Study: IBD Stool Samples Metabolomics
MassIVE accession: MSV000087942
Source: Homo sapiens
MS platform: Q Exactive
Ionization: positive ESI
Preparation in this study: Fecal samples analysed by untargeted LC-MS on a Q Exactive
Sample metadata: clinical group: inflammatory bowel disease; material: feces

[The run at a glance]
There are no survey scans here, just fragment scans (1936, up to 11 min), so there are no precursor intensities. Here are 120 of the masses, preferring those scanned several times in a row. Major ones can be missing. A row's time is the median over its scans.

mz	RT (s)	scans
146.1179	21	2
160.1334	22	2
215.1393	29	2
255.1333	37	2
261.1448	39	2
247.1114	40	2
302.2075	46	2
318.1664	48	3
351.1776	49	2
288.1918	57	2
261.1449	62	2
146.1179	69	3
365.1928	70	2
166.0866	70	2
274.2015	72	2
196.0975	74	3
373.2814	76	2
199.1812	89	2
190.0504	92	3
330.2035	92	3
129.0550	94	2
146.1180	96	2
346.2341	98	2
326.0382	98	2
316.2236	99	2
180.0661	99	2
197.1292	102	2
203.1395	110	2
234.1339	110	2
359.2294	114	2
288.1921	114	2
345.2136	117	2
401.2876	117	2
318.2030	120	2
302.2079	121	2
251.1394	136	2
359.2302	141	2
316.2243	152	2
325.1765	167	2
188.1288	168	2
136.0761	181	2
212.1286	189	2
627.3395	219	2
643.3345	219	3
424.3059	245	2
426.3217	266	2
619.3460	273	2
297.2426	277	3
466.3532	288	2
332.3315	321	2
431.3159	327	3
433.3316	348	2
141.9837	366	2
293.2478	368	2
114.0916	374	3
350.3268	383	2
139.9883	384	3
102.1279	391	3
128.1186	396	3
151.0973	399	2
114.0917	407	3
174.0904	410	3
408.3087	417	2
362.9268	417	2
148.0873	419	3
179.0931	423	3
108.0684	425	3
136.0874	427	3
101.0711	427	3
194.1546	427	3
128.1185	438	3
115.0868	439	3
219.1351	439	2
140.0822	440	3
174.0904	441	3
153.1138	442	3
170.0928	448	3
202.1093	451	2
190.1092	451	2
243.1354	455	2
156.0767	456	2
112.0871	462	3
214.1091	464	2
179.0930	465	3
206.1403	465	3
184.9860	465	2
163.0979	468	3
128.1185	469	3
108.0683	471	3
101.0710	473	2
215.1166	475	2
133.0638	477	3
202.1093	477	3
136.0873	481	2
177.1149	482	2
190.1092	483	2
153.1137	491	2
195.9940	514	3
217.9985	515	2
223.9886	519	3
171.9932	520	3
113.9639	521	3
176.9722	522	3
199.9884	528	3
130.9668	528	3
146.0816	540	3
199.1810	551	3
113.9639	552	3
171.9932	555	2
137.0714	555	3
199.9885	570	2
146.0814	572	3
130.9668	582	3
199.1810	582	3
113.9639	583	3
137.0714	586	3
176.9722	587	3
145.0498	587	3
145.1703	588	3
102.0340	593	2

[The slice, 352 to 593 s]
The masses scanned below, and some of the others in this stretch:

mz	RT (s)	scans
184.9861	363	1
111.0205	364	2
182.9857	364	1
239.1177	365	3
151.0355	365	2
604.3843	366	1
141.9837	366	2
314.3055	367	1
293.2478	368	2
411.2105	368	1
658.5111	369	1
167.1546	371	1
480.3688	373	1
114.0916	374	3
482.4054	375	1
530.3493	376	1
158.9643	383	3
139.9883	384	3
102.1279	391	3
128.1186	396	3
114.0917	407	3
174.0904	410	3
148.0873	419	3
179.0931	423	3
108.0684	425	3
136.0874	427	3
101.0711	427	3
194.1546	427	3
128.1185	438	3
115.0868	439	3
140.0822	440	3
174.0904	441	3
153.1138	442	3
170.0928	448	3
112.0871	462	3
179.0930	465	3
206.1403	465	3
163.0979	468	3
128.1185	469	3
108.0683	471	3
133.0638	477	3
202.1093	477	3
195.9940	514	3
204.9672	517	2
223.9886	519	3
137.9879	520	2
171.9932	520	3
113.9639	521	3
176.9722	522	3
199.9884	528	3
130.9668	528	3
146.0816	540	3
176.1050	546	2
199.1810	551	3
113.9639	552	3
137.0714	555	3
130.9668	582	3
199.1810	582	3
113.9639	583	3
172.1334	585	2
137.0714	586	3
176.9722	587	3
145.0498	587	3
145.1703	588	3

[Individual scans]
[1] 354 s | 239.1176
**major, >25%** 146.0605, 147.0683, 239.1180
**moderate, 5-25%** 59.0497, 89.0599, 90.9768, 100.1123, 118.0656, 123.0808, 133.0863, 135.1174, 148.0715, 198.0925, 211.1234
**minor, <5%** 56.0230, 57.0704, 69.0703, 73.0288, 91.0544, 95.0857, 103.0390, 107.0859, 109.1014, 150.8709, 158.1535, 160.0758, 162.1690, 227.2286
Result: Ion formula probably C15H15N2O+. A better scan would help confirm this.
Peak assignments:
  m/z 57.0704 C4H9+ loss of C11H6N2O
  m/z 59.0497 C3H7O+ loss of C12H8N2
  m/z 69.0703 C5H9+ loss of C10H6N2O
  m/z 91.0544 C7H7+ loss of C8H8N2O
  m/z 95.0857 C7H11+ loss of C8H4N2O
  m/z 107.0859 C8H11+ loss of C7H4N2O
  m/z 118.0656 C8H8N+ loss of C7H7NO
  m/z 123.0808 C8H11O+ loss of C7H4N2
  m/z 146.0605 C9H8NO+ loss of C6H7N
  m/z 147.0683 C9H9NO+•
  m/z 160.0758 C10H10NO+ loss of C5H5N
  m/z 198.0925 C13H12NO+ loss of C2H3N
  m/z 211.1234 C14H15N2+ loss of CO
  m/z 239.1180 precursor

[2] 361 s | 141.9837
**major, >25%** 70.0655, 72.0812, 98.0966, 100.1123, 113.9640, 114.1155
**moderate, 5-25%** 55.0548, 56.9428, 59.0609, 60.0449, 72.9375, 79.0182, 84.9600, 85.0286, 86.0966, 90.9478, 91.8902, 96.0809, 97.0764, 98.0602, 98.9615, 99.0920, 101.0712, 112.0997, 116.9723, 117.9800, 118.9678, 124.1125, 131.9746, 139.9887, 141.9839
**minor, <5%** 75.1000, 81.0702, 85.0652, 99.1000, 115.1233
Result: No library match. No formula scored well. By mass alone: 79.0182 C5H3O+.

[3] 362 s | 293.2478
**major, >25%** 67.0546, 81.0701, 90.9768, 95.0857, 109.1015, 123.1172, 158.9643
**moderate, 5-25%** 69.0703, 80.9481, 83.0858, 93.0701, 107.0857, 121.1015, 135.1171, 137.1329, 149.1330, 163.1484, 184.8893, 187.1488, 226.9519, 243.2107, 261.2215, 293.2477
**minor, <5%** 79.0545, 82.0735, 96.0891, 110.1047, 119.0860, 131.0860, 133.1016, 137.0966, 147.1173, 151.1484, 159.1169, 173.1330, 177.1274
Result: Composition C19H33O2+; not identified further.
Peak assignments:
  m/z 67.0546 C5H7+
  m/z 69.0703 C5H9+
  m/z 79.0545 C6H7+
  m/z 81.0701 C6H9+
  m/z 83.0858 C6H11+
  m/z 93.0701 C7H9+
  m/z 95.0857 C7H11+ loss of C12H22O2
  m/z 107.0857 C8H11+ loss of C11H22O2
  m/z 109.1015 C8H13+ loss of C11H20O2
  m/z 119.0860 C9H11+ loss of C10H22O2
  m/z 121.1015 C9H13+ loss of C10H20O2
  m/z 123.1172 C9H15+ loss of C10H18O2
  m/z 131.0860 C10H11+
  m/z 133.1016 C10H13+ loss of C9H20O2
  m/z 135.1171 C10H15+ loss of C9H18O2
  m/z 137.1329 C10H17+ loss of C9H16O2
  m/z 149.1330 C11H17+ loss of C8H16O2
  m/z 159.1169 C12H15+
  m/z 163.1484 C12H19+ loss of C7H14O2
  m/z 177.1274 C12H17O+ loss of C7H16O
  m/z 243.2107 C18H27+
  m/z 261.2215 C18H29O+ loss of CH4O
  m/z 293.2477 precursor

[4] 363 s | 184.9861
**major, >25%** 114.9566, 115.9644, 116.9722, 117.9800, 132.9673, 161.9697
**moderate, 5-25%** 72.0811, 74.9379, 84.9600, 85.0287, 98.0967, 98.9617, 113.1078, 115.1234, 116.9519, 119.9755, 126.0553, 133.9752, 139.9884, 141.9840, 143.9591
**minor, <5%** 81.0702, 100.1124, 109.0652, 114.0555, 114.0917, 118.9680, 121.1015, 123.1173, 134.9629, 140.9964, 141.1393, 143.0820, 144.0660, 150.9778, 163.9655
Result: Likely inorganic or metal-containing ion. A better scan would help confirm this.

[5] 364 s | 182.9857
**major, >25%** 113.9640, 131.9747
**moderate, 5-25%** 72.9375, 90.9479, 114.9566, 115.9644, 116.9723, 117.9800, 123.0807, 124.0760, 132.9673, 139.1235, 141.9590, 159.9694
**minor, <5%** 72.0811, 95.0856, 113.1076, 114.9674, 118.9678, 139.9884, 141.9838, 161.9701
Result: Likely inorganic or metal-containing ion.

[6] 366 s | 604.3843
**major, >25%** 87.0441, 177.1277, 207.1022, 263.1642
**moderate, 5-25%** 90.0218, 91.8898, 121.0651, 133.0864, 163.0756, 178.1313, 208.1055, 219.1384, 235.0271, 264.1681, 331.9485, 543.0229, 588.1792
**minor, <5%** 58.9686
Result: Likely Cc1cc(CCC(=O)OCCOCCOCCOC(=O)CCc2cc(C)c(O)c(C(C)(C)C)c2)cc(C(C)(C)C)c1O (C34H50O8, [M+NH4]+). Likely class: Benzene and substituted derivatives.
Peak assignments:
  m/z 87.0441 C4H7O2+
  m/z 121.0651 C8H9O+
  m/z 163.0756 C10H11O2+
  m/z 177.1277 C12H17O+ (*Cc1cc(C)c(O)c(C(C)(C)C)c1)
  m/z 207.1022 C12H15O3+
  m/z 219.1384 C14H19O2+ (*C(=O)CCc1cc(C)c(O)c(C(C)(C)C)c1)
  m/z 263.1642 C16H23O3+ (*CCOC(=O)CCc1cc(C)c(O)c(C(C)(C)C)c1)
Structure candidates for C34H50O8 [M+NH4]+, most likely first:
  Cc1cc(CCC(=O)OCCOCCOCCOC(=O)CCc2cc(C)c(O)c(C(C)(C)C)c2)cc(C(C)(C)C)c1O 0.85
  not listed 0.15

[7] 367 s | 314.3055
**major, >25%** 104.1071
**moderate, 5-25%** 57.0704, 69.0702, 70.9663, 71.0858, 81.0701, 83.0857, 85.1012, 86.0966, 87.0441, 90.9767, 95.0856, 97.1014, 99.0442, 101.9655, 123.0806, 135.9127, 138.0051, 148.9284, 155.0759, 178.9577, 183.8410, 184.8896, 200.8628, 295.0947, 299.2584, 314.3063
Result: Ion C19H40NO2+, likely [M+H]+ of C19H39NO2; structure open.
Peak assignments:
  m/z 57.0704 C4H9+
  m/z 69.0702 C5H9+
  m/z 71.0858 C5H11+
  m/z 81.0701 C6H9+
  m/z 83.0857 C6H11+
  m/z 85.1012 C6H13+
  m/z 86.0966 C5H12N+
  m/z 87.0441 C4H7O2+
  m/z 95.0856 C7H11+
  m/z 97.1014 C7H13+
  m/z 99.0442 C5H7O2+
  m/z 104.1071 C5H14NO+
  m/z 123.0806 C8H11O+
  m/z 314.3063 precursor
Structure candidates for C19H39NO2 [M+H]+, most likely first:
  N-[(2R)-1-hydroxy-3-methylbutan-2-yl]tetradecanamide, CCCCCCCCCCCCCC(=O)NC(CO)C(C)C 0.10
  not listed 0.90

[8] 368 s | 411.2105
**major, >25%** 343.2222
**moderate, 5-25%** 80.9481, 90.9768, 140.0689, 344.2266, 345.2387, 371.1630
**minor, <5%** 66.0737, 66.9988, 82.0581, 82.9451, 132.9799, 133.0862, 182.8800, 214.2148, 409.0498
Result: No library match. Tentative formulas, best first: C24H31N2O2S+, score 0.09.

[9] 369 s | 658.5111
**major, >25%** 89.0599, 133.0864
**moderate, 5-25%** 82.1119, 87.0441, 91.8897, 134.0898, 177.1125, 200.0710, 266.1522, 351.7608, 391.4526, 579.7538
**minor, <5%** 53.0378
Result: Ion C33H72NO11+, likely [M+NH4]+ of C33H68O11; structure open.
Peak assignments:
  m/z 53.0378 C4H5+
  m/z 87.0441 C4H7O2+
  m/z 89.0599 C4H9O2+
  m/z 133.0864 C6H13O3+
  m/z 177.1125 C8H17O4+
  m/z 200.0710 C12H10NO2+
Structure candidates for C33H68O11 [M+NH4]+, most likely first:
  C13-Alcohol-10-ethoxylate, CCCCCCCCCCCCCOCCOCCOCCOCCOCCOCCOCCOCCOCCOCCO 0.22
  CCCCCCCCCCCC(C)OCCOCCOCCOCCOCCOCCOCCOCCOCCOCCO 0.20
  CC(C)CCCCCCCCCCOCCOCCOCCOCCOCCOCCOCCOCCOCCOCCO 0.05
  not listed 0.53

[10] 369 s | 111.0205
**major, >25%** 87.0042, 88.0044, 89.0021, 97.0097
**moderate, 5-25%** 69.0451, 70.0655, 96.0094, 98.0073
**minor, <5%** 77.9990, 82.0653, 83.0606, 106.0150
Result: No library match. No formula scored well.

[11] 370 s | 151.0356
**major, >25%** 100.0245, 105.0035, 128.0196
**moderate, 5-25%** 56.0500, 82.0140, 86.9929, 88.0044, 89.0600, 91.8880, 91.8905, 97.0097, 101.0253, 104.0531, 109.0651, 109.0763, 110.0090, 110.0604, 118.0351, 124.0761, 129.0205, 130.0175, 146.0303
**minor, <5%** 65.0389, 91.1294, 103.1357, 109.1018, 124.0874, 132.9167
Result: Reads as magnesium adduct ion (MgC5H7N2O2+).

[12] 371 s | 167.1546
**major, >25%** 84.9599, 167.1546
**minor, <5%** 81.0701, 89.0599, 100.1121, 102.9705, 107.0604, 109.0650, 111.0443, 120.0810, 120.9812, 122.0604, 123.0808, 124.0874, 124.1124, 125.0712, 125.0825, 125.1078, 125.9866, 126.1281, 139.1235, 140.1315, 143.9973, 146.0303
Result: Ion formula probably C10H19N2+. This spectrum alone may not be enough to confirm it.

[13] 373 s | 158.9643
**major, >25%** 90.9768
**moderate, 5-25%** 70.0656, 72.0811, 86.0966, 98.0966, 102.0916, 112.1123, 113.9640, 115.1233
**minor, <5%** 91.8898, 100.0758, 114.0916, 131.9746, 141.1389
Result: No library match. No formula scored well.

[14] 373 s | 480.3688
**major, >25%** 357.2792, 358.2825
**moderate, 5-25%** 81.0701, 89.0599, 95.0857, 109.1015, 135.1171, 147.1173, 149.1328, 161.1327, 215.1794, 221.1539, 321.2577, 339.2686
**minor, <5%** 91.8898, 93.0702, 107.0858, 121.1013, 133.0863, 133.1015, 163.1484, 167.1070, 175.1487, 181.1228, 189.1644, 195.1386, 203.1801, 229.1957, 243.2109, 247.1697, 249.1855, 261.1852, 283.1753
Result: Ion formula probably C28H50NO5+. Much of the strong signal is not assigned to this ion.

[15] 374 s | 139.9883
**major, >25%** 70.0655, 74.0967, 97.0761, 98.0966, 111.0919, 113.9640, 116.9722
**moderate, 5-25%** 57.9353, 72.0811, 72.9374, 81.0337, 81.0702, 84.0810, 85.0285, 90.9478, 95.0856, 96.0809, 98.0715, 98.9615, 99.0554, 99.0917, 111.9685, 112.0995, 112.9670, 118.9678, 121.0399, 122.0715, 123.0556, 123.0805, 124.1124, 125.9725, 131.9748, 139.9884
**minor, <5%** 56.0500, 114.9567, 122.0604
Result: Likely inorganic or metal-containing ion. A better scan would help confirm this.

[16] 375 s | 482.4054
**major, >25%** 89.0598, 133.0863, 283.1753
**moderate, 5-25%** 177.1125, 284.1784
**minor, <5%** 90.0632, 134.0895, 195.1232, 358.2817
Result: Ion C25H56NO7+, likely [M+NH4]+ of C25H52O7; structure open.
Peak assignments:
  m/z 283.1753 C12H27O7+ loss of C13H29N
Structure candidates for C25H52O7 [M+NH4]+, most likely first:
  CCCCCCCCCCCCCOCCOCCOCCOCCOCCOCCO 0.27
  CCCCCCCCCCCC(C)OCCOCCOCCOCCOCCOCCO (in silico) 0.08
  not listed 0.65

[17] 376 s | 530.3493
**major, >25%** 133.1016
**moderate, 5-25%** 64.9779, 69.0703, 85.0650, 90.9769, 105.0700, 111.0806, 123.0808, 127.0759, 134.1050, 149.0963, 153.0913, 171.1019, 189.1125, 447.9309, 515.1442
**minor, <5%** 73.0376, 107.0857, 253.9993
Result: Ion formula probably C31H48NO6+.
Peak assignments:
  m/z 69.0703 C5H9+
  m/z 85.0650 C5H9O+
  m/z 105.0700 C8H9+
  m/z 107.0857 C8H11+
  m/z 111.0806 C7H11O+
  m/z 123.0808 C8H11O+
  m/z 127.0759 C7H11O2+
  m/z 133.1016 C10H13+
  m/z 149.0963 C10H13O+
  m/z 153.0913 C9H13O2+
  m/z 171.1019 C9H15O3+
  m/z 189.1125 C9H17O4+

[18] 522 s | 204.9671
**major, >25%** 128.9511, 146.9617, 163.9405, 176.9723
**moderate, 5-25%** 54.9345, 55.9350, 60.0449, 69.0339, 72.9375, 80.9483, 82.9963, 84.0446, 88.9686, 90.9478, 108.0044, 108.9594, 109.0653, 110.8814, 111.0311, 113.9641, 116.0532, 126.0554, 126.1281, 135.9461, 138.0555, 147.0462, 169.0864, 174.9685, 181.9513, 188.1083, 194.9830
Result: Likely inorganic or metal-containing ion.

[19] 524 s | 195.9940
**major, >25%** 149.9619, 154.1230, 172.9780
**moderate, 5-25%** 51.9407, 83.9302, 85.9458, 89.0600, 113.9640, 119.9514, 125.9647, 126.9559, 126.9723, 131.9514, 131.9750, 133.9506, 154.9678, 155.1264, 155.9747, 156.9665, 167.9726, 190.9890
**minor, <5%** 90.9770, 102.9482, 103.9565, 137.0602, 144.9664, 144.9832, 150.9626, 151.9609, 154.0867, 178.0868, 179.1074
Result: Likely inorganic or metal-containing ion.

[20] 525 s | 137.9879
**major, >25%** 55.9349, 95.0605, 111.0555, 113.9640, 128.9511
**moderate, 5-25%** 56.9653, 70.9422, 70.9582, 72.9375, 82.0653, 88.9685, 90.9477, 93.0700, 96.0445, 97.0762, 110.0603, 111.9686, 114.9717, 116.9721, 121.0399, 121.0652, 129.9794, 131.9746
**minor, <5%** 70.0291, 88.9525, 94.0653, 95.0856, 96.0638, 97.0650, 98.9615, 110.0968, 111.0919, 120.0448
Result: Likely inorganic or metal-containing ion.

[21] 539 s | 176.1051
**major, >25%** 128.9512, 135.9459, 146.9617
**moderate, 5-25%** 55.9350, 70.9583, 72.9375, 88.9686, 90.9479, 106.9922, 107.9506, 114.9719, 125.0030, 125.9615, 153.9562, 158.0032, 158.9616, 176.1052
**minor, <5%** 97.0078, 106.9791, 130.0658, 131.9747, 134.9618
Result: Ion formula probably C9H15NNaO+. Another ion of the same compound would help confirm this. Much of the strong signal is not assigned to this ion.

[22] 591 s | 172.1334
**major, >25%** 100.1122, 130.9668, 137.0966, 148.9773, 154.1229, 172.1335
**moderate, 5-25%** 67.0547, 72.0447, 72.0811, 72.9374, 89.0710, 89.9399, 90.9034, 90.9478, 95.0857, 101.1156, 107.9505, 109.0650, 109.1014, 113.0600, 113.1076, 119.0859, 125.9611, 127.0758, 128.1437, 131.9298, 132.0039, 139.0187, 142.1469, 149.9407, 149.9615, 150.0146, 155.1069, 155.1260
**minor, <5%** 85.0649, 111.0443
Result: Composition C9H18NO2+; not identified further. Much of the strong signal is not assigned to this ion.

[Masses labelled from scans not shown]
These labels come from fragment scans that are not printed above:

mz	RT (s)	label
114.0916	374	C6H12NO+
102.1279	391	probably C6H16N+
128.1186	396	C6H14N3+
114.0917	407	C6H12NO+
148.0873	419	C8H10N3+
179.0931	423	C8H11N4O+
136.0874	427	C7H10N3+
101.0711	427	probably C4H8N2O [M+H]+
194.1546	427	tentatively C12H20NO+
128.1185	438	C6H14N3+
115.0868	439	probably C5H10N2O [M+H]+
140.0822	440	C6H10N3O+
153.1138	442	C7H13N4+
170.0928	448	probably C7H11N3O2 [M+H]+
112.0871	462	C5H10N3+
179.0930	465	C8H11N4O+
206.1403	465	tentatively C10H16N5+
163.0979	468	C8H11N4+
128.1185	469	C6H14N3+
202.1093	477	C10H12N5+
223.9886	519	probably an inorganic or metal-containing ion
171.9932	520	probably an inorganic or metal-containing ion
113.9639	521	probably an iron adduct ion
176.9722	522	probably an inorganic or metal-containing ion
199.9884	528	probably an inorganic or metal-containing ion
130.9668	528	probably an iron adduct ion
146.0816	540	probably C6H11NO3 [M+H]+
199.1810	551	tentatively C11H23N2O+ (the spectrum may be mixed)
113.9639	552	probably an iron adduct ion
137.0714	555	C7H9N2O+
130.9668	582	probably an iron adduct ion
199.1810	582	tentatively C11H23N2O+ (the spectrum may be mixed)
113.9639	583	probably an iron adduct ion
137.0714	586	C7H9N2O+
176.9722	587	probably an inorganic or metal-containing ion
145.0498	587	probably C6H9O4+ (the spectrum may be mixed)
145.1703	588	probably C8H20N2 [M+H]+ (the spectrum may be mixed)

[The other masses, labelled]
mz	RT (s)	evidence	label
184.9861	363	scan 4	probably an inorganic or metal-containing ion
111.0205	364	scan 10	unknown
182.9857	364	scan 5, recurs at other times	probably an inorganic or metal-containing ion (perhaps background, or a peak's tail)
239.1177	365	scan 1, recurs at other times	tentatively C15H15N2O+ (perhaps background, or a peak's tail)
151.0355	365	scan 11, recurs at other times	probably a magnesium adduct ion (perhaps background, or a peak's tail)
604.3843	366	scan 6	likely Cc1cc(CCC(=O)OCCOCCOCCOC(=O)CCc2cc(C)c(O)c(C(C)(C)C)c2)cc(C(C)(C)C)c1O, C34H50O8 [M+NH4]+, usually a lab contaminant
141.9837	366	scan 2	unknown
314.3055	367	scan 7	probably C19H39NO2 [M+H]+
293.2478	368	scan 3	C19H33O2+
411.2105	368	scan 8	unknown
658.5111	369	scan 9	probably C33H68O11 [M+NH4]+
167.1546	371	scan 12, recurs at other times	tentatively C10H19N2+ (perhaps background, or a peak's tail)
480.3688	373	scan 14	tentatively C28H50NO5+ (the spectrum may be mixed)
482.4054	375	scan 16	probably C25H52O7 [M+NH4]+, in a PEG-type series, so probably a contaminant
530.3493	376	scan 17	tentatively C31H48NO6+
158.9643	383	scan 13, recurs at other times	unknown (perhaps background, or a peak's tail)
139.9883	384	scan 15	probably an inorganic or metal-containing ion
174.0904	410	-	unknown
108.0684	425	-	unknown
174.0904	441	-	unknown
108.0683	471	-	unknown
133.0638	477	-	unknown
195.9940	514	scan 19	probably an inorganic or metal-containing ion
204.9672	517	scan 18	probably an inorganic or metal-containing ion
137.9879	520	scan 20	probably an inorganic or metal-containing ion
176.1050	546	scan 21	tentatively C9H15NNaO+ (the spectrum may be mixed)
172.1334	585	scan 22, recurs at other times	probably C9H18NO2+ (the spectrum may be mixed) (perhaps background, or a peak's tail)